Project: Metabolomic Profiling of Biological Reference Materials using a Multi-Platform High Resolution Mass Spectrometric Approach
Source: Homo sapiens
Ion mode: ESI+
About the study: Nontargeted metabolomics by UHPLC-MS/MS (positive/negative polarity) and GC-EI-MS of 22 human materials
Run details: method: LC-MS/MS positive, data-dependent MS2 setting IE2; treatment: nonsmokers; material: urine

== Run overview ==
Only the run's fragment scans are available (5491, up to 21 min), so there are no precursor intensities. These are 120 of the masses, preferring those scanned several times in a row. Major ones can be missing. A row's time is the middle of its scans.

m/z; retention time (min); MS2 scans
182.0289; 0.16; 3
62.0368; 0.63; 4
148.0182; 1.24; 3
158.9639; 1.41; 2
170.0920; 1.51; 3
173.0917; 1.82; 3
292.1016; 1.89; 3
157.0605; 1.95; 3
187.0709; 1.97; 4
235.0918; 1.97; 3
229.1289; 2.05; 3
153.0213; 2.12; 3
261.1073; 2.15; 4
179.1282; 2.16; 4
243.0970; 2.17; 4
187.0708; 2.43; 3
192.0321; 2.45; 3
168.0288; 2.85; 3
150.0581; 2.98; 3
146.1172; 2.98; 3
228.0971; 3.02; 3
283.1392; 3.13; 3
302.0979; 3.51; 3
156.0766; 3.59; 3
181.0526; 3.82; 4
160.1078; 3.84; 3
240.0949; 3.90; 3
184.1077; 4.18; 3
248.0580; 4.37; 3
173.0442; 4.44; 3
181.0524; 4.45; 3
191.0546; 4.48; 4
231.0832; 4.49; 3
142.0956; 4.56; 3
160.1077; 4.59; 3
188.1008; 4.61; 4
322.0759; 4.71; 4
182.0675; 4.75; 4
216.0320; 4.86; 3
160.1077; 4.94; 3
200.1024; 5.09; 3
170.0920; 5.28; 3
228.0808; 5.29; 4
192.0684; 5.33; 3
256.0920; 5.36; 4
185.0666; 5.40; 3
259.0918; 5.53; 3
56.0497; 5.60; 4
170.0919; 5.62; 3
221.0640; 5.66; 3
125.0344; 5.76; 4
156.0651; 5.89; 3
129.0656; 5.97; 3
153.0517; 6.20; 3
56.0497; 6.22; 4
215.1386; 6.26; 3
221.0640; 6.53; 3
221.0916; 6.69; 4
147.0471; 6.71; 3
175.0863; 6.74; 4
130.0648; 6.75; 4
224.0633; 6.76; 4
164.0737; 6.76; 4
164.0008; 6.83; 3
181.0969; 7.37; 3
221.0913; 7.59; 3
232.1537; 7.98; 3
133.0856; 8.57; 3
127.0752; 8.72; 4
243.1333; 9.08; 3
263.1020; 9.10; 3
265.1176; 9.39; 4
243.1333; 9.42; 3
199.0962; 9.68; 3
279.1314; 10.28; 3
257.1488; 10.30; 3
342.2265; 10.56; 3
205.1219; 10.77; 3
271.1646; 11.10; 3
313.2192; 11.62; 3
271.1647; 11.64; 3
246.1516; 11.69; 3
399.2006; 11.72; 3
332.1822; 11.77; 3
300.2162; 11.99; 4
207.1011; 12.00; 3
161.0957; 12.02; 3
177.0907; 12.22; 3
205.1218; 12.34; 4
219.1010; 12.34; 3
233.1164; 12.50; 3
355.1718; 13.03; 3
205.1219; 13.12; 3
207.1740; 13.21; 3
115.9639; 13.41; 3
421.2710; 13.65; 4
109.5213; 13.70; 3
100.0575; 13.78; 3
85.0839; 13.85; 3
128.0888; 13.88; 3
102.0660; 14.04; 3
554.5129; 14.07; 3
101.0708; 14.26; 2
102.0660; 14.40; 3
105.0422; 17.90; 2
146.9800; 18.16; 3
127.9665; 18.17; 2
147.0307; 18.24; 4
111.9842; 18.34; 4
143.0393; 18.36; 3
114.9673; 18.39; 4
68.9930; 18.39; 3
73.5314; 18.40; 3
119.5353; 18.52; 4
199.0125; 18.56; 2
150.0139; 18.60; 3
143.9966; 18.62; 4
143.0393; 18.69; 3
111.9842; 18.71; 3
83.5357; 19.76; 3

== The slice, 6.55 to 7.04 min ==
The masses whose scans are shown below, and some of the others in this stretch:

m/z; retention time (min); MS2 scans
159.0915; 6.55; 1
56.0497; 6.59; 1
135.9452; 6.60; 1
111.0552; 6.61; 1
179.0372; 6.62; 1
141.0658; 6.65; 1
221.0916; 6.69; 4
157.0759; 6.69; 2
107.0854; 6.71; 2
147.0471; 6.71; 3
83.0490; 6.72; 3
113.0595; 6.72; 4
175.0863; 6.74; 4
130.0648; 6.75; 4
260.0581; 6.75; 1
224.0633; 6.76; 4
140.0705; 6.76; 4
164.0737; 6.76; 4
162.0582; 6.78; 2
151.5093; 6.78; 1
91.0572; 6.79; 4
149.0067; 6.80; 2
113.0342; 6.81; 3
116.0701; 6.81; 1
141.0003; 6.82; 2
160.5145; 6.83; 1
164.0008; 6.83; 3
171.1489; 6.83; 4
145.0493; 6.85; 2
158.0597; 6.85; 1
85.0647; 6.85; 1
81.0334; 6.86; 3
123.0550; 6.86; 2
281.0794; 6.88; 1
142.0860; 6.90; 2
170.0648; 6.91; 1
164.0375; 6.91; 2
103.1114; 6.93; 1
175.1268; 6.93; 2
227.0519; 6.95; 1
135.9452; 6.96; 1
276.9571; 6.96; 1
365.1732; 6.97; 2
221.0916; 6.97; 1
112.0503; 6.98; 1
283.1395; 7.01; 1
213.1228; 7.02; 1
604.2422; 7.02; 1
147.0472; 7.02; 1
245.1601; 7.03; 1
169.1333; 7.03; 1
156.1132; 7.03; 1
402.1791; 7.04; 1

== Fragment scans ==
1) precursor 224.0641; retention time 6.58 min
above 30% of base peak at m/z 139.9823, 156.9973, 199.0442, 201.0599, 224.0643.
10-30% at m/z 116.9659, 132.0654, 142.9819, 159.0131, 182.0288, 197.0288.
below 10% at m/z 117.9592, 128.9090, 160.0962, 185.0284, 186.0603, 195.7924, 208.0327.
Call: By mass alone: 132.0654 C5H10NO3+.

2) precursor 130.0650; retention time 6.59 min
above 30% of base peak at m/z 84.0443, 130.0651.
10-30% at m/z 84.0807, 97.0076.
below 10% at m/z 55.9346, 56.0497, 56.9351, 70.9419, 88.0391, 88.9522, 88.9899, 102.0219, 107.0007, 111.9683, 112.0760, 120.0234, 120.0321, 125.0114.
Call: Best ion formula, uncertain: C9H8N+.

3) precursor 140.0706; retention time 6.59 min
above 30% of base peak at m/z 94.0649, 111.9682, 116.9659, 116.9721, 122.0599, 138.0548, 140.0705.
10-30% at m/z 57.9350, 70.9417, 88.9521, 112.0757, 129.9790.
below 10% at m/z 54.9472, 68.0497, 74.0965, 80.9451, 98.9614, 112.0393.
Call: Ion formula C7H10NO2+; adduct and structure open.

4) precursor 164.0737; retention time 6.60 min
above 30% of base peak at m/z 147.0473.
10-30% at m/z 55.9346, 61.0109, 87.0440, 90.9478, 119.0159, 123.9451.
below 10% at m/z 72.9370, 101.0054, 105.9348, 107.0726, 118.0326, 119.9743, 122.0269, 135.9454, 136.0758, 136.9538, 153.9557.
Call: Ion formula C6H14NO2S+; adduct and structure open.
Annotated peaks:
- 61.0109: C2H5S+
- 87.0440: C4H7O2+
- 119.0159: C4H7O2S+
- 122.0269: C3H8NO2S+
- 147.0473: C6H11O2S+

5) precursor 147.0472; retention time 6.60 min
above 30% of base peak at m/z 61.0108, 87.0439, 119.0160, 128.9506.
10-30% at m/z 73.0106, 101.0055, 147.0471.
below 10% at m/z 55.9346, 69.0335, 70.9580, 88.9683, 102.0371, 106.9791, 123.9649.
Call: Best ion formula, uncertain: C6H11O2S+.
Annotated peaks:
- 61.0108: C2H5S+
- 73.0106: C3H5S+
- 87.0439: C4H7O2+
- 88.9683: C2HO2S+
- 101.0055: C4H5OS+
- 119.0160: C4H7O2S+
- 147.0471: C6H11O2S+ (precursor)

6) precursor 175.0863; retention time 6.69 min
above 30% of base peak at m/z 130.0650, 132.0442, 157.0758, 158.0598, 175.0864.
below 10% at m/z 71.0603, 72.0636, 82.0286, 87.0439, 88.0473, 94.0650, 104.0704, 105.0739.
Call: Ion formula C10H11N2O+; adduct and structure open. May be an in-source fragment.
Annotated peaks:
- 94.0650: C6H8N+
- 130.0650: C9H8N+
- 132.0442: C8H6NO+
- 157.0758: C10H9N2+
- 158.0598: C10H8NO+
- 175.0864: C10H11N2O+ (precursor)

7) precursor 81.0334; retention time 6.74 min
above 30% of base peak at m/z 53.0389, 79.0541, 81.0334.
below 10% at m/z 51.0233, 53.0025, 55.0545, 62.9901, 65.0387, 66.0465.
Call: Ion formula C5H5O+; adduct and structure open.

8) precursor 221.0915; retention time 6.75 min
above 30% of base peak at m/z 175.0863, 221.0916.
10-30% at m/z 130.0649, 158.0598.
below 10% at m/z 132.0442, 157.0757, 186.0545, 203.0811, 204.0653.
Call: C11H13N2O3+; most likely C11H12N2O3 as [M+H]+. No structure assigned. Likely class: Indoles and derivatives.
Annotated peaks:
- 130.0649: C9H8N+
- 157.0757: C10H9N2+
- 158.0598: C10H8NO+
- 175.0863: C10H11N2O+
- 203.0811: C11H11N2O2+
- 204.0653: C11H10NO3+
- 221.0916: C11H13N2O3+ (precursor)
Chance of each structure for C11H12N2O3 [M+H]+:
- Oxindolylalanine, NC(CC1C(=O)Nc2ccccc21)C(=O)O: 59%
- O=C(O)C1CC2c3ccccc3NOC2N1: 4%
- 2-(3-amino-2-oxo-3,4-dihydro-1H-quinolin-4-yl)acetic acid, NC1C(=O)Nc2ccccc2C1CC(=O)O: 4%
- O=C(O)C1CC2(O)c3ccccc3NC2N1: 3%
- other: 30%

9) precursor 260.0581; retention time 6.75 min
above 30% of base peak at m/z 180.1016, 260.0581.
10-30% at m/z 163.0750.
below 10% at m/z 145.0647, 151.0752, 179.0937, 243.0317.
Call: C10H14NO5S+; most likely C10H13NO5S as [M+H]+. No structure assigned.
Annotated peaks:
- 151.0752: C9H11O2+
- 163.0750: C10H11O2+
- 180.1016: C10H14NO2+
- 260.0581: C10H14NO5S+ (precursor)
Chance of each structure for C10H13NO5S [M+H]+:
- CC1NCCc2cc(OS(=O)(=O)O)c(O)cc21 (in silico): 9%
- CC1NCCc2cc(O)c(OS(=O)(=O)O)cc21 (in silico): 7%
- other: 84%

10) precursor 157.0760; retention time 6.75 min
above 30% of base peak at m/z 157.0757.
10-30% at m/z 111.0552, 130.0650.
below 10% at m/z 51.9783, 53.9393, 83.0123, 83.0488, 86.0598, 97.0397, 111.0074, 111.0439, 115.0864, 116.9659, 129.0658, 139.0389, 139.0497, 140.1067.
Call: Ion formula C10H9N2+; adduct and structure open. May be an in-source fragment.

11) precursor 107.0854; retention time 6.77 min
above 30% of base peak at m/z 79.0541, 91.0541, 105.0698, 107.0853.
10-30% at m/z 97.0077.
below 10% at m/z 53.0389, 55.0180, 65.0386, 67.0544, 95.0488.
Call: Ion formula C8H11+; adduct and structure open.
Annotated peaks:
- 53.0389: C4H5+
- 65.0386: C5H5+
- 79.0541: C6H7+
- 91.0541: C7H7+
- 107.0853: C8H11+ (precursor)

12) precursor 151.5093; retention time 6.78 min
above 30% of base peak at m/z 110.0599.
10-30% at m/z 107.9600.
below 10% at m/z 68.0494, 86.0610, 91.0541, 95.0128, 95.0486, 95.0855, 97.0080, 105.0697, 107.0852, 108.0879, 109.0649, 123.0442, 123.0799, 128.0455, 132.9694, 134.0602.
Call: No confident match or formula.

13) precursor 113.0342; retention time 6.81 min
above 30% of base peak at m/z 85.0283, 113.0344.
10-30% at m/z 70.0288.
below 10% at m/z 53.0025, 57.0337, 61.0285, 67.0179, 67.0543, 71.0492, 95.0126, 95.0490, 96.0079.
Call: C4H5N2O2+; most likely C4H4N2O2 as [M+H]+. No structure assigned.

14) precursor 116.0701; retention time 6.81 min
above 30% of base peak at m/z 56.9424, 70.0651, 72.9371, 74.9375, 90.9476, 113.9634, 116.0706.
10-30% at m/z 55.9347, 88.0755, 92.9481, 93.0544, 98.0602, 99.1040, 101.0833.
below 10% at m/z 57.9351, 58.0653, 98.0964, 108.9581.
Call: Likely Proline, O=C(O)C1CCCN1 (C5H9NO2, [M+H]+).

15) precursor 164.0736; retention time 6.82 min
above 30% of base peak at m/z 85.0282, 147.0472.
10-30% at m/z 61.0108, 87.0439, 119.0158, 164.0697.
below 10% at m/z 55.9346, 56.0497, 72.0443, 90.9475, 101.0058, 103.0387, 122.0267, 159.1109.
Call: Ion formula C6H14NO2S+; adduct and structure open. Likely class: Carboxylic acids and derivatives.
Annotated peaks:
- 56.0497: C3H6N+
- 61.0108: C2H5S+
- 72.0443: C3H6NO+
- 85.0282: C4H5O2+
- 87.0439: C4H7O2+
- 101.0058: C4H5OS+
- 119.0158: C4H7O2S+
- 122.0267: C3H8NO2S+
- 147.0472: C6H11O2S+

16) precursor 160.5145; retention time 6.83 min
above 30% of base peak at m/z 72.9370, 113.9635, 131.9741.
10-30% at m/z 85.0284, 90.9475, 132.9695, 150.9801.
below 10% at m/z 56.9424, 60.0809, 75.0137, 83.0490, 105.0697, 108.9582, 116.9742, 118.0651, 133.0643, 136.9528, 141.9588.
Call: Likely inorganic or metal-containing ion.

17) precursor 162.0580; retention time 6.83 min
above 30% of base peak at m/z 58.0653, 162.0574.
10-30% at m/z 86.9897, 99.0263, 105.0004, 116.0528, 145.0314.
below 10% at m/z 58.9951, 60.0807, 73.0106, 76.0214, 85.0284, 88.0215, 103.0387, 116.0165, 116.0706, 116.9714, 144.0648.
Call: C6H12NO2S+; most likely C6H11NO2S as [M+H]+. No structure assigned. Likely class: Carboxylic acids and derivatives.
Annotated peaks:
- 58.0653: C3H8N+
- 58.9951: C2H3S+
- 86.9897: C3H3OS+
- 88.0215: C3H6NS+
- 99.0263: C5H7S+
- 105.0004: C3H5O2S+
- 116.0165: C4H6NOS+
- 116.0528: C5H10NS+
- 145.0314: C6H9O2S+
- 162.0574: C6H12NO2S+ (precursor)
Chance of each structure for C6H11NO2S [M+H]+:
- CC1(C)NC(C(=O)O)CS1: 36%
- 2-ethyl-1,3-thiazolidine-4-carboxylic acid, CCC1NC(C(=O)O)CS1: 16%
- other: 48%

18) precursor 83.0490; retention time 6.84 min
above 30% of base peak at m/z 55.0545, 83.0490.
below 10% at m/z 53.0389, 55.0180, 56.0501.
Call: Ion formula C5H7O+; adduct and structure open.
Annotated peaks:
- 55.0180: C3H3O+
- 55.0545: C4H7+
- 83.0490: C5H7O+ (precursor)

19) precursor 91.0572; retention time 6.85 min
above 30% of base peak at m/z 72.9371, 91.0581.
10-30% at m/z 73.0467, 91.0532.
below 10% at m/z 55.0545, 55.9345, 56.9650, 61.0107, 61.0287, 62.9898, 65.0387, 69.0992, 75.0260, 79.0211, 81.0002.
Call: Losses from the precursor: H2O to 73.0467.

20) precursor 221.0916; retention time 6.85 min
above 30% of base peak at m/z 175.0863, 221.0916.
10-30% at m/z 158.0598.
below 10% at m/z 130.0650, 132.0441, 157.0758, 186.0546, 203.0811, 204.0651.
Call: C11H13N2O3+; most likely C11H12N2O3 as [M+H]+. No structure assigned. Likely class: Indoles and derivatives.
Annotated peaks:
- 130.0650: C9H8N+
- 157.0758: C10H9N2+
- 158.0598: C10H8NO+
- 175.0863: C10H11N2O+
- 203.0811: C11H11N2O2+
- 204.0651: C11H10NO3+
- 221.0916: C11H13N2O3+ (precursor)
Chance of each structure for C11H12N2O3 [M+H]+:
- Oxindolylalanine, NC(CC1C(=O)Nc2ccccc21)C(=O)O: 59%
- O=C(O)C1CC2c3ccccc3NOC2N1: 4%
- 2-(3-amino-2-oxo-3,4-dihydro-1H-quinolin-4-yl)acetic acid, NC1C(=O)Nc2ccccc2C1CC(=O)O: 4%
- O=C(O)C1CC2(O)c3ccccc3NC2N1: 3%
- other: 30%

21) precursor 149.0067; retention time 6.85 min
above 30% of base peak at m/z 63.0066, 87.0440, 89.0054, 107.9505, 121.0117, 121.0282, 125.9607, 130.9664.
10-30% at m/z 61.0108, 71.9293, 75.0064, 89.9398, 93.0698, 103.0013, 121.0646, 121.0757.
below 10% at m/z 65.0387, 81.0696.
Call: Losses from the precursor: CO to 121.0117, CH2O2 to 103.0013, C2H2O3 to 75.0064, C3H2O3 to 63.0066.

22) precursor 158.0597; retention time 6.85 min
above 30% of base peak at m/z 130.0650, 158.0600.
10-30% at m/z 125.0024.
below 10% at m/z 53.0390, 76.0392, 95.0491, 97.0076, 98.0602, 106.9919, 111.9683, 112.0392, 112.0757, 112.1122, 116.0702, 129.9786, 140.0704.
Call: Ion formula C10H8NO+; adduct and structure open. May be an in-source fragment.

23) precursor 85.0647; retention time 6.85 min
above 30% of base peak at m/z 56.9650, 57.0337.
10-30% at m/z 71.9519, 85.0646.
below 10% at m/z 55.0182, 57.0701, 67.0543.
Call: C5H9O+; most likely C5H8O as [M+H]+. No structure assigned.

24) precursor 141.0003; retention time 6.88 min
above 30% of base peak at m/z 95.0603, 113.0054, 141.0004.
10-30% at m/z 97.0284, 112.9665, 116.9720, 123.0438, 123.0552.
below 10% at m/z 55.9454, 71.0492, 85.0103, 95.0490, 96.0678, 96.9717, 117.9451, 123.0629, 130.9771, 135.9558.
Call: Best ion formula, uncertain: C6H5O2S+.

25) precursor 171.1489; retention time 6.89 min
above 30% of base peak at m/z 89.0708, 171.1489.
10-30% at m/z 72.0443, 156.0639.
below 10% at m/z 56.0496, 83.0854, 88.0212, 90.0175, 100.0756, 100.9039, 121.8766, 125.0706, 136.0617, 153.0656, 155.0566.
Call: C9H19N2O+; most likely C9H18N2O as [M+H]+. No structure assigned.
Annotated peaks:
- 56.0496: C3H6N+
- 72.0443: C3H6NO+
- 83.0854: C6H11+
- 89.0708: C3H9N2O+
- 171.1489: C9H19N2O+ (precursor)
Chance of each structure for C9H18N2O [M+H]+:
- 3-Cyclohexyl-1,1-dimethylurea, CN(C)C(=O)NC1CCCCC1: 11%
- other: 89%

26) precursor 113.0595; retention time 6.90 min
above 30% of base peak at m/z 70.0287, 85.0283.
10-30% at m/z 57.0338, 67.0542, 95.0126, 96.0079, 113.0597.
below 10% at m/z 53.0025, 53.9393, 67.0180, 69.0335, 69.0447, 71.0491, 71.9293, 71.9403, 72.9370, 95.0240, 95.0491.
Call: Ion formula C6H9O2+; adduct and structure open.
Annotated peaks:
- 57.0338: C3H5O+
- 67.0180: C4H3O+
- 67.0542: C5H7+
- 69.0335: C4H5O+
- 71.0491: C4H7O+
- 85.0283: C4H5O2+
- 95.0491: C6H7O+
- 113.0597: C6H9O2+ (precursor)

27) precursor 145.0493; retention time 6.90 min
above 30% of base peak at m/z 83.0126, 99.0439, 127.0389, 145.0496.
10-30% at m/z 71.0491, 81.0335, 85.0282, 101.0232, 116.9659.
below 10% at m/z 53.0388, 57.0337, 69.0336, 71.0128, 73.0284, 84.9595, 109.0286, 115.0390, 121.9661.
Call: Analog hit: Monomethyl glutaric acid | COC(=O)CCCC(=O)O | [M+H-H2O]+ | delta +15.9949 | +O. That gives C6H9O4+. Treat the relationship as a lead only.
Annotated peaks:
- 53.0388: C4H5+
- 57.0337: C3H5O+
- 69.0336: C4H5O+
- 71.0128: C3H3O2+
- 71.0491: C4H7O+
- 73.0284: C3H5O2+
- 81.0335: C5H5O+
- 85.0282: C4H5O2+
- 99.0439: C5H7O2+
- 101.0232: C4H5O3+
- 115.0390: C5H7O3+
- 127.0389: C6H7O3+
- 145.0496: C6H9O4+ (precursor)

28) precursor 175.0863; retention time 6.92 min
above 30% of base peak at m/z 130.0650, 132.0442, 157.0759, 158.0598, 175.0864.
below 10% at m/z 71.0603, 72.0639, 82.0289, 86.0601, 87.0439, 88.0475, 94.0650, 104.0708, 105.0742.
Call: Ion formula C10H11N2O+; adduct and structure open. May be an in-source fragment.
Annotated peaks:
- 71.0603: C3H7N2+
- 94.0650: C6H8N+
- 130.0650: C9H8N+
- 132.0442: C8H6NO+
- 157.0759: C10H9N2+
- 158.0598: C10H8NO+
- 175.0864: C10H11N2O+ (precursor)

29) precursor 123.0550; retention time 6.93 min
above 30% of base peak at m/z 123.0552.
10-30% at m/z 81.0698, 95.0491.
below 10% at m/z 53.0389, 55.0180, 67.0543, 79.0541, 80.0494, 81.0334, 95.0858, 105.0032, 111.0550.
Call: Ion formula C6H7N2O+; adduct and structure open.

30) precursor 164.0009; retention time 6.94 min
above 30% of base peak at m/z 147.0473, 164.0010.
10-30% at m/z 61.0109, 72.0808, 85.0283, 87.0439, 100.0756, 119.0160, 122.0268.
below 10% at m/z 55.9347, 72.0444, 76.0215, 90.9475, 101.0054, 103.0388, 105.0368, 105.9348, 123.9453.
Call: By mass alone: 85.0283 C4H5O2+.

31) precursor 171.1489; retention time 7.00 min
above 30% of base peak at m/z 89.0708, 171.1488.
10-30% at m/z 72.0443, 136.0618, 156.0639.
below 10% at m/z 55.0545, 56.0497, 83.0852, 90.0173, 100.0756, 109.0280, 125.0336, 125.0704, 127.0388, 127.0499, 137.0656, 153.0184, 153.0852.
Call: C9H19N2O+; most likely C9H18N2O as [M+H]+. No structure assigned.
Annotated peaks:
- 55.0545: C4H7+
- 56.0497: C3H6N+
- 72.0443: C3H6NO+
- 83.0852: C6H11+
- 89.0708: C3H9N2O+
- 100.0756: C5H10NO+
- 171.1488: C9H19N2O+ (precursor)

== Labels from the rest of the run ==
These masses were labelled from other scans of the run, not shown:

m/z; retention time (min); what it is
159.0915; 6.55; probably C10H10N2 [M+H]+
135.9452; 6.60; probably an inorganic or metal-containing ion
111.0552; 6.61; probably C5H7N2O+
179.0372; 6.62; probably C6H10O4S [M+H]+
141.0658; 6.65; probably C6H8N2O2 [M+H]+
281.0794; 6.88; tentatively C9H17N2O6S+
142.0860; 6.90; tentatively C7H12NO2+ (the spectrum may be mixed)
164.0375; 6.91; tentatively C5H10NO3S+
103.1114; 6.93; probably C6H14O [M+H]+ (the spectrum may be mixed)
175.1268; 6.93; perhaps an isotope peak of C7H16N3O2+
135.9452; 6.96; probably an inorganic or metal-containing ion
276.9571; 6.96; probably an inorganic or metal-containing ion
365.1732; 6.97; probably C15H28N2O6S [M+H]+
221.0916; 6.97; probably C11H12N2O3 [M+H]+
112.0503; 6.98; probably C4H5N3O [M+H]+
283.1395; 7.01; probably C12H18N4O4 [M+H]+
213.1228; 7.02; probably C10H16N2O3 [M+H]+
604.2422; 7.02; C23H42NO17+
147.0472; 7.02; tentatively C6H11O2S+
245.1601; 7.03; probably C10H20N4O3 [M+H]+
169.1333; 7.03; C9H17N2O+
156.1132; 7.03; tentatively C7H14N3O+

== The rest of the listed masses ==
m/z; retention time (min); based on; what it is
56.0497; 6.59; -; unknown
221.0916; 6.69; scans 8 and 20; probably C11H12N2O3 [M+H]+
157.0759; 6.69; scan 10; probably C10H9N2+
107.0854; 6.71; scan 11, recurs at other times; C8H11+ (perhaps background, or a peak's tail)
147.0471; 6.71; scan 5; tentatively C6H11O2S+
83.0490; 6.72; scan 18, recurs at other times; C5H7O+ (perhaps background, or a peak's tail)
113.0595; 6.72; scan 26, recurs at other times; C6H9O2+ (perhaps background, or a peak's tail)
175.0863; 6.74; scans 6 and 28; C10H11N2O+
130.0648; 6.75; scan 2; tentatively C9H8N+
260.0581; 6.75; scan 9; probably C10H13NO5S [M+H]+
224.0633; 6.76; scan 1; unknown
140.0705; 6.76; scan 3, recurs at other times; probably C7H10NO2+ (perhaps background, or a peak's tail)
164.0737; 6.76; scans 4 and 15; C6H14NO2S+
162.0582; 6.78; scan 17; probably C6H11NO2S [M+H]+
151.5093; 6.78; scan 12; unknown
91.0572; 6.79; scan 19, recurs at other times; unknown (perhaps background, or a peak's tail)
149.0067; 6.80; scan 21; unknown
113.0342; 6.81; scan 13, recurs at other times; probably C4H4N2O2 [M+H]+ (perhaps background, or a peak's tail)
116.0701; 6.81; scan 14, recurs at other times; likely Proline, C5H9NO2 [M+H]+ (perhaps background, or a peak's tail)
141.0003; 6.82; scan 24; tentatively C6H5O2S+
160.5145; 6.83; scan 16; probably an inorganic or metal-containing ion
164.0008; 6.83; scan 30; unknown
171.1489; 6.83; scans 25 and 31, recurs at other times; probably C9H18N2O [M+H]+ (perhaps background, or a peak's tail)
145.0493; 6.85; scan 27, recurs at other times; C6H9O4+ (perhaps background, or a peak's tail)
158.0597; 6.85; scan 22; probably C10H8NO+
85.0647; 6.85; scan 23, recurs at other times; probably C5H8O [M+H]+ (perhaps background, or a peak's tail)
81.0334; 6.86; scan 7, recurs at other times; probably C5H5O+ (perhaps background, or a peak's tail)
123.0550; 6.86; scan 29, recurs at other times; probably C6H7N2O+ (perhaps background, or a peak's tail)
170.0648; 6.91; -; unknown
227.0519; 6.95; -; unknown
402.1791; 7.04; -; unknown